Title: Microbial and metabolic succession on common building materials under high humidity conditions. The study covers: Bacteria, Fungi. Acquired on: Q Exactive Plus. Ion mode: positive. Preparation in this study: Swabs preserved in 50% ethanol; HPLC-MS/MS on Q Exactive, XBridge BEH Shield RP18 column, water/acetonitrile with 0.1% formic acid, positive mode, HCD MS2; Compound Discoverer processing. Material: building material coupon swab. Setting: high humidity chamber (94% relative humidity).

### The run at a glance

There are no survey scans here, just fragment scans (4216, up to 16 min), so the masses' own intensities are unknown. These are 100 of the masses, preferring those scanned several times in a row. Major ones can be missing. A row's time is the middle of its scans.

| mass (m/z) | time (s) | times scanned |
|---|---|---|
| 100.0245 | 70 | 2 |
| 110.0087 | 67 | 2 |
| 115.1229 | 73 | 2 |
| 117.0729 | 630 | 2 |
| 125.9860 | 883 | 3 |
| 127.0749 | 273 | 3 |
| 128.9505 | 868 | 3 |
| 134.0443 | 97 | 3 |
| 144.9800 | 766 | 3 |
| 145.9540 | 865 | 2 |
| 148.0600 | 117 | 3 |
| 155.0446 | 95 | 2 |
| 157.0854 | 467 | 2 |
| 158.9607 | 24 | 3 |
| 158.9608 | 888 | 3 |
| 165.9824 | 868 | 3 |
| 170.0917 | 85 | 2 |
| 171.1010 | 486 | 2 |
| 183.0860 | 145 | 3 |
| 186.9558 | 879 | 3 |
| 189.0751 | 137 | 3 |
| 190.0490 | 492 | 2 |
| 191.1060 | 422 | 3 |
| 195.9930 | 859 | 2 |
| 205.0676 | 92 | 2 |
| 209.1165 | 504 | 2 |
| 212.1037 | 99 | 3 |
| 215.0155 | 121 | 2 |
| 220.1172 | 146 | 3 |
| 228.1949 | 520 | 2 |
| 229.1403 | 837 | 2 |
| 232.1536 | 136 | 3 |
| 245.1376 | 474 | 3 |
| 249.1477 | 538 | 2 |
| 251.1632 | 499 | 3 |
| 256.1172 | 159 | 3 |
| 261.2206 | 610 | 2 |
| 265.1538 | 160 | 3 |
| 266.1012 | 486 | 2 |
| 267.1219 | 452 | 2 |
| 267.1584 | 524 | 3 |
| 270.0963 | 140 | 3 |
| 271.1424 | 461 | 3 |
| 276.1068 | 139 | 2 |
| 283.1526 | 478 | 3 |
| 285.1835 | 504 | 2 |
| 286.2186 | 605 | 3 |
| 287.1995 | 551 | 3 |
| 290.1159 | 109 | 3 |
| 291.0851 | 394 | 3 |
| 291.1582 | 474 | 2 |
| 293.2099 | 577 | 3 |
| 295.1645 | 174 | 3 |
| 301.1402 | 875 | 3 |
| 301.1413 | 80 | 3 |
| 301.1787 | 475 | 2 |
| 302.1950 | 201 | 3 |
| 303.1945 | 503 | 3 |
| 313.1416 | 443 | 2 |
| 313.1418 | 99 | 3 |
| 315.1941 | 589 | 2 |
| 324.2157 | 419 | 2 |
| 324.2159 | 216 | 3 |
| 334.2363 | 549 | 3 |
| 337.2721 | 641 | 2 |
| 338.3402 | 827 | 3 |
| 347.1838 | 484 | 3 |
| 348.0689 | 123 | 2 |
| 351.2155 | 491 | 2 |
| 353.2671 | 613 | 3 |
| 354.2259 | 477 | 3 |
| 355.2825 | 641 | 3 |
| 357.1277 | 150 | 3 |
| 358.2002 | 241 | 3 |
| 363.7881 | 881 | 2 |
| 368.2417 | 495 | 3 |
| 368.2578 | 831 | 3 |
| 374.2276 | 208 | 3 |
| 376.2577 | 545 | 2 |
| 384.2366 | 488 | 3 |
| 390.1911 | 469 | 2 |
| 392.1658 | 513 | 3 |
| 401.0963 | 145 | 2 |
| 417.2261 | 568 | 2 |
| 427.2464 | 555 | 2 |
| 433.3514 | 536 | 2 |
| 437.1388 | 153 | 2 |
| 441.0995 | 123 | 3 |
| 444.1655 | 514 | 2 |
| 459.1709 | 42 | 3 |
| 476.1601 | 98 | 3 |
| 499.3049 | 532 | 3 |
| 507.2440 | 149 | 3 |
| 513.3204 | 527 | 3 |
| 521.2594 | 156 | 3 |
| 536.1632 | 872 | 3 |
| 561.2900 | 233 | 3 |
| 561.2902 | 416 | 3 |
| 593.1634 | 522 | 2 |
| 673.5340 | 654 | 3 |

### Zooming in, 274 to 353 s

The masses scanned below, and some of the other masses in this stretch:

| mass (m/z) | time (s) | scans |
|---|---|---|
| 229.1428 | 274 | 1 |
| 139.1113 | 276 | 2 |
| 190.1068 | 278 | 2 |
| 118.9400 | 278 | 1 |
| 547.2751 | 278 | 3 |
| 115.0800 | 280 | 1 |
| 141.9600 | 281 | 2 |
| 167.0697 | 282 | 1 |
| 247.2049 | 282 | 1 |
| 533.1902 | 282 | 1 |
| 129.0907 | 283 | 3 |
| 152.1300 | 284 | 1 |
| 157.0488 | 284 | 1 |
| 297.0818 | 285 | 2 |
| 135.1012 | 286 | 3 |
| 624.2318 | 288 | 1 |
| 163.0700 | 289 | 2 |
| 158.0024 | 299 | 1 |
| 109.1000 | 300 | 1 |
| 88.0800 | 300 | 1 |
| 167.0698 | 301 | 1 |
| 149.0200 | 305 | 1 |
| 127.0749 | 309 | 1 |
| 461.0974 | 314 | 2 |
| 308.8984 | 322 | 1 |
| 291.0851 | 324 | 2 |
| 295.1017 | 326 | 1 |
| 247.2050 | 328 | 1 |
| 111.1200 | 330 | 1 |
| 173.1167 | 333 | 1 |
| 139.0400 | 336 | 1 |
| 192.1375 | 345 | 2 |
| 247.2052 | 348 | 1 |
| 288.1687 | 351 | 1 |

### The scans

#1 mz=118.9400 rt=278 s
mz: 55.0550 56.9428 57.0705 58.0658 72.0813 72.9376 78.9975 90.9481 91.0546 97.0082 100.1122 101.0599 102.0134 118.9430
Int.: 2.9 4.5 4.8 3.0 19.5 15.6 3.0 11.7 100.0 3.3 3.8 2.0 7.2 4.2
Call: Not annotated.

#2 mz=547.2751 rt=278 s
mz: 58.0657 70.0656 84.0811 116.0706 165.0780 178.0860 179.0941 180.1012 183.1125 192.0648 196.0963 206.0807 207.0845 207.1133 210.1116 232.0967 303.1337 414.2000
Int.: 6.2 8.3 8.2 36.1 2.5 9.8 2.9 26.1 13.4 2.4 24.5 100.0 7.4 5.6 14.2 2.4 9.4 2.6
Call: Low-mass fragments fit 116.0706 C5H10NO2+, 84.0811 C5H10N+, 70.0656 C4H8N+, 58.0657 C3H8N+.

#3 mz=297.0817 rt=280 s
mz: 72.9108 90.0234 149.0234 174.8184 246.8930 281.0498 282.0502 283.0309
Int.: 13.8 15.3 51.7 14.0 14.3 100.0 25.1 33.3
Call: Likely siloxane background ion.

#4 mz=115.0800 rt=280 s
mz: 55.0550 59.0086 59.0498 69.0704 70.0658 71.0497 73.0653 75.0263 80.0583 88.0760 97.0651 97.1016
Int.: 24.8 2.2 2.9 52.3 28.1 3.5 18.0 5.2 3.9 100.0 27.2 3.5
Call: Unassigned.

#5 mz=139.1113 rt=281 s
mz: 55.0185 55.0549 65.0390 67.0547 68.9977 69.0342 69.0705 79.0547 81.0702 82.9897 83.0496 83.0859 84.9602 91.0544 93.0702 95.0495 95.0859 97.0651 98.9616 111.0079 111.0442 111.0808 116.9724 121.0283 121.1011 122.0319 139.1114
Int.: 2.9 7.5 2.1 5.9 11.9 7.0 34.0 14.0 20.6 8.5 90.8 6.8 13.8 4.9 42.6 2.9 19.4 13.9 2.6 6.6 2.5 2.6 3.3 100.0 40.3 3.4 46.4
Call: Likely formula C9H14O ([M+H]+, ion C9H15O+).
Chance of each structure for C9H14O [M+H]+:
0.04 Isophorone, CC1=CC(=O)CC(C)(C)C1
0.04 7-methylocta-1,6-dien-3-one, C=CC(=O)CCC=C(C)C
0.03 Trans,cis-2,6-Nonadienal, CCC=CCCC=CC=O
0.89 something else
Peak formulas, by exact mass:
55.0549: C4H7+ (loss of C5H8O)
67.0547: C5H7+ (loss of C4H8O)
69.0342: C4H5O+ (loss of C5H10)
69.0705: C5H9+ (loss of C4H6O)
79.0547: C6H7+ (loss of C3H8O)
81.0702: C6H9+ (loss of C3H6O)
83.0496: C5H7O+ (loss of C4H8)
83.0859: C6H11+ (loss of C3H4O)
91.0544: C7H7+
93.0702: C7H9+ (loss of C2H6O)
95.0859: C7H11+ (loss of C2H4O)
97.0651: C6H9O+ (loss of C3H6)
121.1011: C9H13+ (loss of H2O)
139.1114: C9H15O+ precursor

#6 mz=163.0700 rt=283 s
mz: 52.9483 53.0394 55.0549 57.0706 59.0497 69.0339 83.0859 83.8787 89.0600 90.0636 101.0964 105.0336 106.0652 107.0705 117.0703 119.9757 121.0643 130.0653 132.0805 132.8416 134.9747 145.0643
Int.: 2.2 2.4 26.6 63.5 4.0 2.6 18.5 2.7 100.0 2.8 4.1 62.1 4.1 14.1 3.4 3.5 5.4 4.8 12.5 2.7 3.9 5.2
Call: Low-mass fragments fit 107.0705 C4H11O3+, 89.0600 C4H9O2+. Commonly read as 89.0600 (polyethylene glycol unit), though other structures fit.

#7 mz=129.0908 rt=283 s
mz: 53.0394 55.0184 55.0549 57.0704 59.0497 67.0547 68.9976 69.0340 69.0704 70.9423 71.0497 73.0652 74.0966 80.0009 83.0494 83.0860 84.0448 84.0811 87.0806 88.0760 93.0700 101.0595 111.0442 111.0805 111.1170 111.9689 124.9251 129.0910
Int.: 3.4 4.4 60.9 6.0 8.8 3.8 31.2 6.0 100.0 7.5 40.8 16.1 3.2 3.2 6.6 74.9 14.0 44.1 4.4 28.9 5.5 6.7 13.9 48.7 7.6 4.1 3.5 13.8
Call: Mass differences fit H2O to 111.0805, CH2O2 to 83.0860, C2H4O2 to 69.0704. Low-mass fragments fit 111.0805 C7H11O+, 101.0595 C5H9O2+, 88.0760 C4H10NO+, 84.0811 C5H10N+, 84.0448 C4H6NO+, 83.0860 C6H11+, 83.0494 C5H7O+, 73.0652 C4H9O+, 71.0497 C4H7O+, 69.0704 C5H9+, 69.0340 C4H5O+, 59.0497 C3H7O+, 57.0704 C4H9+, 55.0549 C4H7+. Commonly read as 84.0811 (lysine or pipecolate immonium), though other structures fit.

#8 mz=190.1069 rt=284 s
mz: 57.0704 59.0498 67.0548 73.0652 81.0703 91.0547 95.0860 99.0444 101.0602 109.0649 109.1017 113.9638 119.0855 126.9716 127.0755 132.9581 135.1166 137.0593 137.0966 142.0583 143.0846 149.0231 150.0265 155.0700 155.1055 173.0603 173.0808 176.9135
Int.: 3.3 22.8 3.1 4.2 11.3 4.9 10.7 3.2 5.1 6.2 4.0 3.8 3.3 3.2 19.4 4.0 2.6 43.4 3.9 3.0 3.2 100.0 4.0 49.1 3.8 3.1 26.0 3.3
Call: Likely formula C8H12O4 ([M+NH4]+, ion C8H16NO4+).
Peak formulas, by exact mass:
59.0498: C3H7O+ (loss of C5H9NO3)
73.0652: C4H9O+ (loss of C4H7NO3)
81.0703: C6H9+ (loss of C2H7NO4)
91.0547: C7H7+
95.0860: C7H11+ (loss of CH5NO4)
101.0602: C5H9O2+ (loss of C3H7NO2)
109.0649: C7H9O+
127.0755: C7H11O2+ (loss of CH5NO2)
137.0593: C8H9O2+ (loss of 2 H2O + NH3)
155.0700: C8H11O3+ (loss of H2O + NH3)
173.0808: C8H13O4+ (loss of NH3)

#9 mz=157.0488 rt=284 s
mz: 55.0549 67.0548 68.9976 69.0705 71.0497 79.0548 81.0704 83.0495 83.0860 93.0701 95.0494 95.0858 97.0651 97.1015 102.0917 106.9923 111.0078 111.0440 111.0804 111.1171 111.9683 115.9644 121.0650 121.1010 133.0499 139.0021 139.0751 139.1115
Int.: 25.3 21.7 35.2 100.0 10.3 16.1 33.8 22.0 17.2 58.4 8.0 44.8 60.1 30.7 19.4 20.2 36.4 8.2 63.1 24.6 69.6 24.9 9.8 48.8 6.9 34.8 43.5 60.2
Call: Ion formula C7H9O4+; adduct and structure open. This scan alone may not settle the call. Much of the strong signal is not assigned to this ion.

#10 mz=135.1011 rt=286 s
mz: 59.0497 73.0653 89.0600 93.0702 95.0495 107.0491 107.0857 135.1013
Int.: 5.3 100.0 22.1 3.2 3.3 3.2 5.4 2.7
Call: Likely 2-(2-Ethoxyethoxy)ethanol, CCOCCOCCO (C6H14O3, [M+H]+). Likely class: Organooxygen compounds.
Chance of each structure for C6H14O3 [M+H]+:
0.80 2-(2-Ethoxyethoxy)ethanol, CCOCCOCCO
0.20 something else
Peak formulas, by exact mass:
59.0497: C3H7O+ (loss of C3H8O2)
73.0653: C4H9O+ (*CCOCC)
89.0600: C4H9O2+ (loss of C2H6O)
135.1013: C6H15O3+ precursor

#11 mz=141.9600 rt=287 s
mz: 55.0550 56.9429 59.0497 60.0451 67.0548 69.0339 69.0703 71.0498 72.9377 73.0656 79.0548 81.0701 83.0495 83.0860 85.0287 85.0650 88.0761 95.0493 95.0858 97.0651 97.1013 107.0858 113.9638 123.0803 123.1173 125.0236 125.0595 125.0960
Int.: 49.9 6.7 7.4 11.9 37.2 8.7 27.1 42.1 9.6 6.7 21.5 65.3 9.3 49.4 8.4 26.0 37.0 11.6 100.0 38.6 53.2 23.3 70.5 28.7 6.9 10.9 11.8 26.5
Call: Unassigned.

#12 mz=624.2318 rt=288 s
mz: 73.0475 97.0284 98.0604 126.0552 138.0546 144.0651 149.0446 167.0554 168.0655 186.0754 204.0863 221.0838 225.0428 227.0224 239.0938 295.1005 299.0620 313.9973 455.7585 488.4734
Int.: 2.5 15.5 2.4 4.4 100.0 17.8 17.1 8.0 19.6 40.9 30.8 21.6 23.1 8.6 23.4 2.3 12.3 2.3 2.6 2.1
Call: Low-mass fragments fit 168.0655 C8H10NO3+, 149.0446 C5H9O5+, 144.0651 C6H10NO3+, 97.0284 C5H5O2+.

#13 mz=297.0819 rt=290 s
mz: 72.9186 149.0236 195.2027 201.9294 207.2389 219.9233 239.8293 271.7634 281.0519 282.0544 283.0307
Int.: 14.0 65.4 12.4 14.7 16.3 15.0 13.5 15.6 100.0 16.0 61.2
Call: Likely siloxane background ion.

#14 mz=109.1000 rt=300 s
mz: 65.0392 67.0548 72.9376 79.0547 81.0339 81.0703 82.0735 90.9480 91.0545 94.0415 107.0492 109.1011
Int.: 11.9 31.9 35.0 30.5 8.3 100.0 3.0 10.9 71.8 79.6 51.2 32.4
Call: Best ion formula, uncertain: C8H13+.

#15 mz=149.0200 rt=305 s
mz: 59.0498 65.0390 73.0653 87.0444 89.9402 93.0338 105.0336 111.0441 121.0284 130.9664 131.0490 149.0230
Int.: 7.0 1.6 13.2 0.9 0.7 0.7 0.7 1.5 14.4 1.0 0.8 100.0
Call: Ion formula C8H5O3+; adduct and structure open.

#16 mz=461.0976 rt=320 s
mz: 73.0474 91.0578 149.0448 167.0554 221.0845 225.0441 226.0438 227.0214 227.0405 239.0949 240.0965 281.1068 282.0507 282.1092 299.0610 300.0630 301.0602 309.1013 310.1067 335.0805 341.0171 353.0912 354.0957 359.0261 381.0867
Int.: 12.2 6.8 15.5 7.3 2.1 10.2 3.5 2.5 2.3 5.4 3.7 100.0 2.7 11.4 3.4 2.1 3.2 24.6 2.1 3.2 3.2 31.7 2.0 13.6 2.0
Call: Candidate ion formulas, none certain: C19H22N2NaO8S+ 0.29.

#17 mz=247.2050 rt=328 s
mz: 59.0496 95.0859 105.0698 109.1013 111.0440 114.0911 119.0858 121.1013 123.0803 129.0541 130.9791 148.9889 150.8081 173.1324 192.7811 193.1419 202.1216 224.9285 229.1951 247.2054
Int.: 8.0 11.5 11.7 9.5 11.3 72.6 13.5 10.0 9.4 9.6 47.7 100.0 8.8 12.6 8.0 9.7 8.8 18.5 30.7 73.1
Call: Best ion formula, uncertain: C17H27O+. Much of the strong signal is not assigned to this ion.

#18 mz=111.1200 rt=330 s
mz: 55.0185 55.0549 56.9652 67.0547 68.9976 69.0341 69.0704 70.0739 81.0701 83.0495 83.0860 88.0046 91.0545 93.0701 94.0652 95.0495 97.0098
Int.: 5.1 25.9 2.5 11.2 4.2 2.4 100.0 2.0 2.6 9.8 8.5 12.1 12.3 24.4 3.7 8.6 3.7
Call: Unassigned.

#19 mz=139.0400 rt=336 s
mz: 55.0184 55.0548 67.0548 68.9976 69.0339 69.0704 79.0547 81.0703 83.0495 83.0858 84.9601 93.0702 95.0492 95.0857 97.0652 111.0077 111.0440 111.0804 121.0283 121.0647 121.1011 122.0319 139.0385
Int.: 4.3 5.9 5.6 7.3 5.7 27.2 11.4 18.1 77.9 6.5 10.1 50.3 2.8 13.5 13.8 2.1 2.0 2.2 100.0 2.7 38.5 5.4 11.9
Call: Likely formula C7H6O3 ([M+H]+, ion C7H7O3+).
Peak formulas, by exact mass:
55.0184: C3H3O+ (loss of C4H4O2)
55.0548: C4H7+ (loss of C3O3)
67.0548: C5H7+ (loss of C2O3)
68.9976: C3HO2+ (loss of C4H6O)
69.0339: C4H5O+ (loss of C3H2O2)
83.0495: C5H7O+ (loss of C2O2)
121.0283: C7H5O2+ (loss of H2O)
139.0385: C7H7O3+ precursor

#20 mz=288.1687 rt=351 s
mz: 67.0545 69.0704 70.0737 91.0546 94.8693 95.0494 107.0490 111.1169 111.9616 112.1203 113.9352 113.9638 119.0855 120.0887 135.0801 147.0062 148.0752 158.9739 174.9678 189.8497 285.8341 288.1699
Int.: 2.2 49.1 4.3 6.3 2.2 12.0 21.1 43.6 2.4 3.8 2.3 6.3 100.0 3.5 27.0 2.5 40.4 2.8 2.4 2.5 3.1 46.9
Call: Low-mass fragments fit 119.0855 C9H11+, 111.1169 C8H15+, 107.0490 C7H7O+, 95.0494 C6H7O+, 91.0546 C7H7+, 69.0704 C5H9+. Candidate ion formulas, none certain: C16H22N3O2+ 0.14.

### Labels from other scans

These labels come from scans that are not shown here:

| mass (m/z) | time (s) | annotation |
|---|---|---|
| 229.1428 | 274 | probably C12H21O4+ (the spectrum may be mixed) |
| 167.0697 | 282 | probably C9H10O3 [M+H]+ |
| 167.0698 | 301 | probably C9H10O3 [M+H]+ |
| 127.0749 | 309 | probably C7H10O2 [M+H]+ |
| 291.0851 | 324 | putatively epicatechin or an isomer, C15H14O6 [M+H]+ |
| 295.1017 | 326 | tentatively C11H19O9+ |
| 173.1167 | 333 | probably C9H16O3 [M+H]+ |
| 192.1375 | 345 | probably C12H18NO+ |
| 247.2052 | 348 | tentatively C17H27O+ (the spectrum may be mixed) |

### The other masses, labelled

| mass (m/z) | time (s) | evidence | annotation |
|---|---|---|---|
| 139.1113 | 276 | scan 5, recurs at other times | probably C9H14O [M+H]+ (perhaps background, or a peak's tail) |
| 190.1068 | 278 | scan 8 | probably C8H12O4 [M+NH4]+ |
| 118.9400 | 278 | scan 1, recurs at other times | unassigned (perhaps background, or a peak's tail) |
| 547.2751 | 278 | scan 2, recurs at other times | unassigned (perhaps background, or a peak's tail) |
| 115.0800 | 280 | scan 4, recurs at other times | unassigned (perhaps background, or a peak's tail) |
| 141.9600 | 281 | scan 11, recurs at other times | unassigned (perhaps background, or a peak's tail) |
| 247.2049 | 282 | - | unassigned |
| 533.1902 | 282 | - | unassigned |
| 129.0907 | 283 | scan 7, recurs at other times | unassigned (perhaps background, or a peak's tail) |
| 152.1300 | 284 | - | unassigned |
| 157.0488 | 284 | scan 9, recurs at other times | probably C7H9O4+ (the spectrum may be mixed) (perhaps background, or a peak's tail) |
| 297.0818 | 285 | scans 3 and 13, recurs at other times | probably a siloxane background ion (perhaps background, or a peak's tail) |
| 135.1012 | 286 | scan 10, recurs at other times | likely 2-(2-Ethoxyethoxy)ethanol, C6H14O3 [M+H]+, usually a lab contaminant (perhaps background, or a peak's tail) |
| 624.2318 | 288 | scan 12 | unassigned |
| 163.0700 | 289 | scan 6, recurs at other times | unassigned (perhaps background, or a peak's tail) |
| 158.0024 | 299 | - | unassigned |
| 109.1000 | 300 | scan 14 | tentatively C8H13+ |
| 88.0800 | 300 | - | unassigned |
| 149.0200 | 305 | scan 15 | probably C8H5O3+ |
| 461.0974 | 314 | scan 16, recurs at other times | unassigned (perhaps background, or a peak's tail) |
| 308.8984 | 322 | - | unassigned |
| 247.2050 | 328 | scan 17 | tentatively C17H27O+ (the spectrum may be mixed) |
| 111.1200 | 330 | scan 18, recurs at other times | unassigned (perhaps background, or a peak's tail) |
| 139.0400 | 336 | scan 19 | probably C7H6O3 [M+H]+ |
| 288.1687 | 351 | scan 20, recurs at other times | unassigned (perhaps background, or a peak's tail) |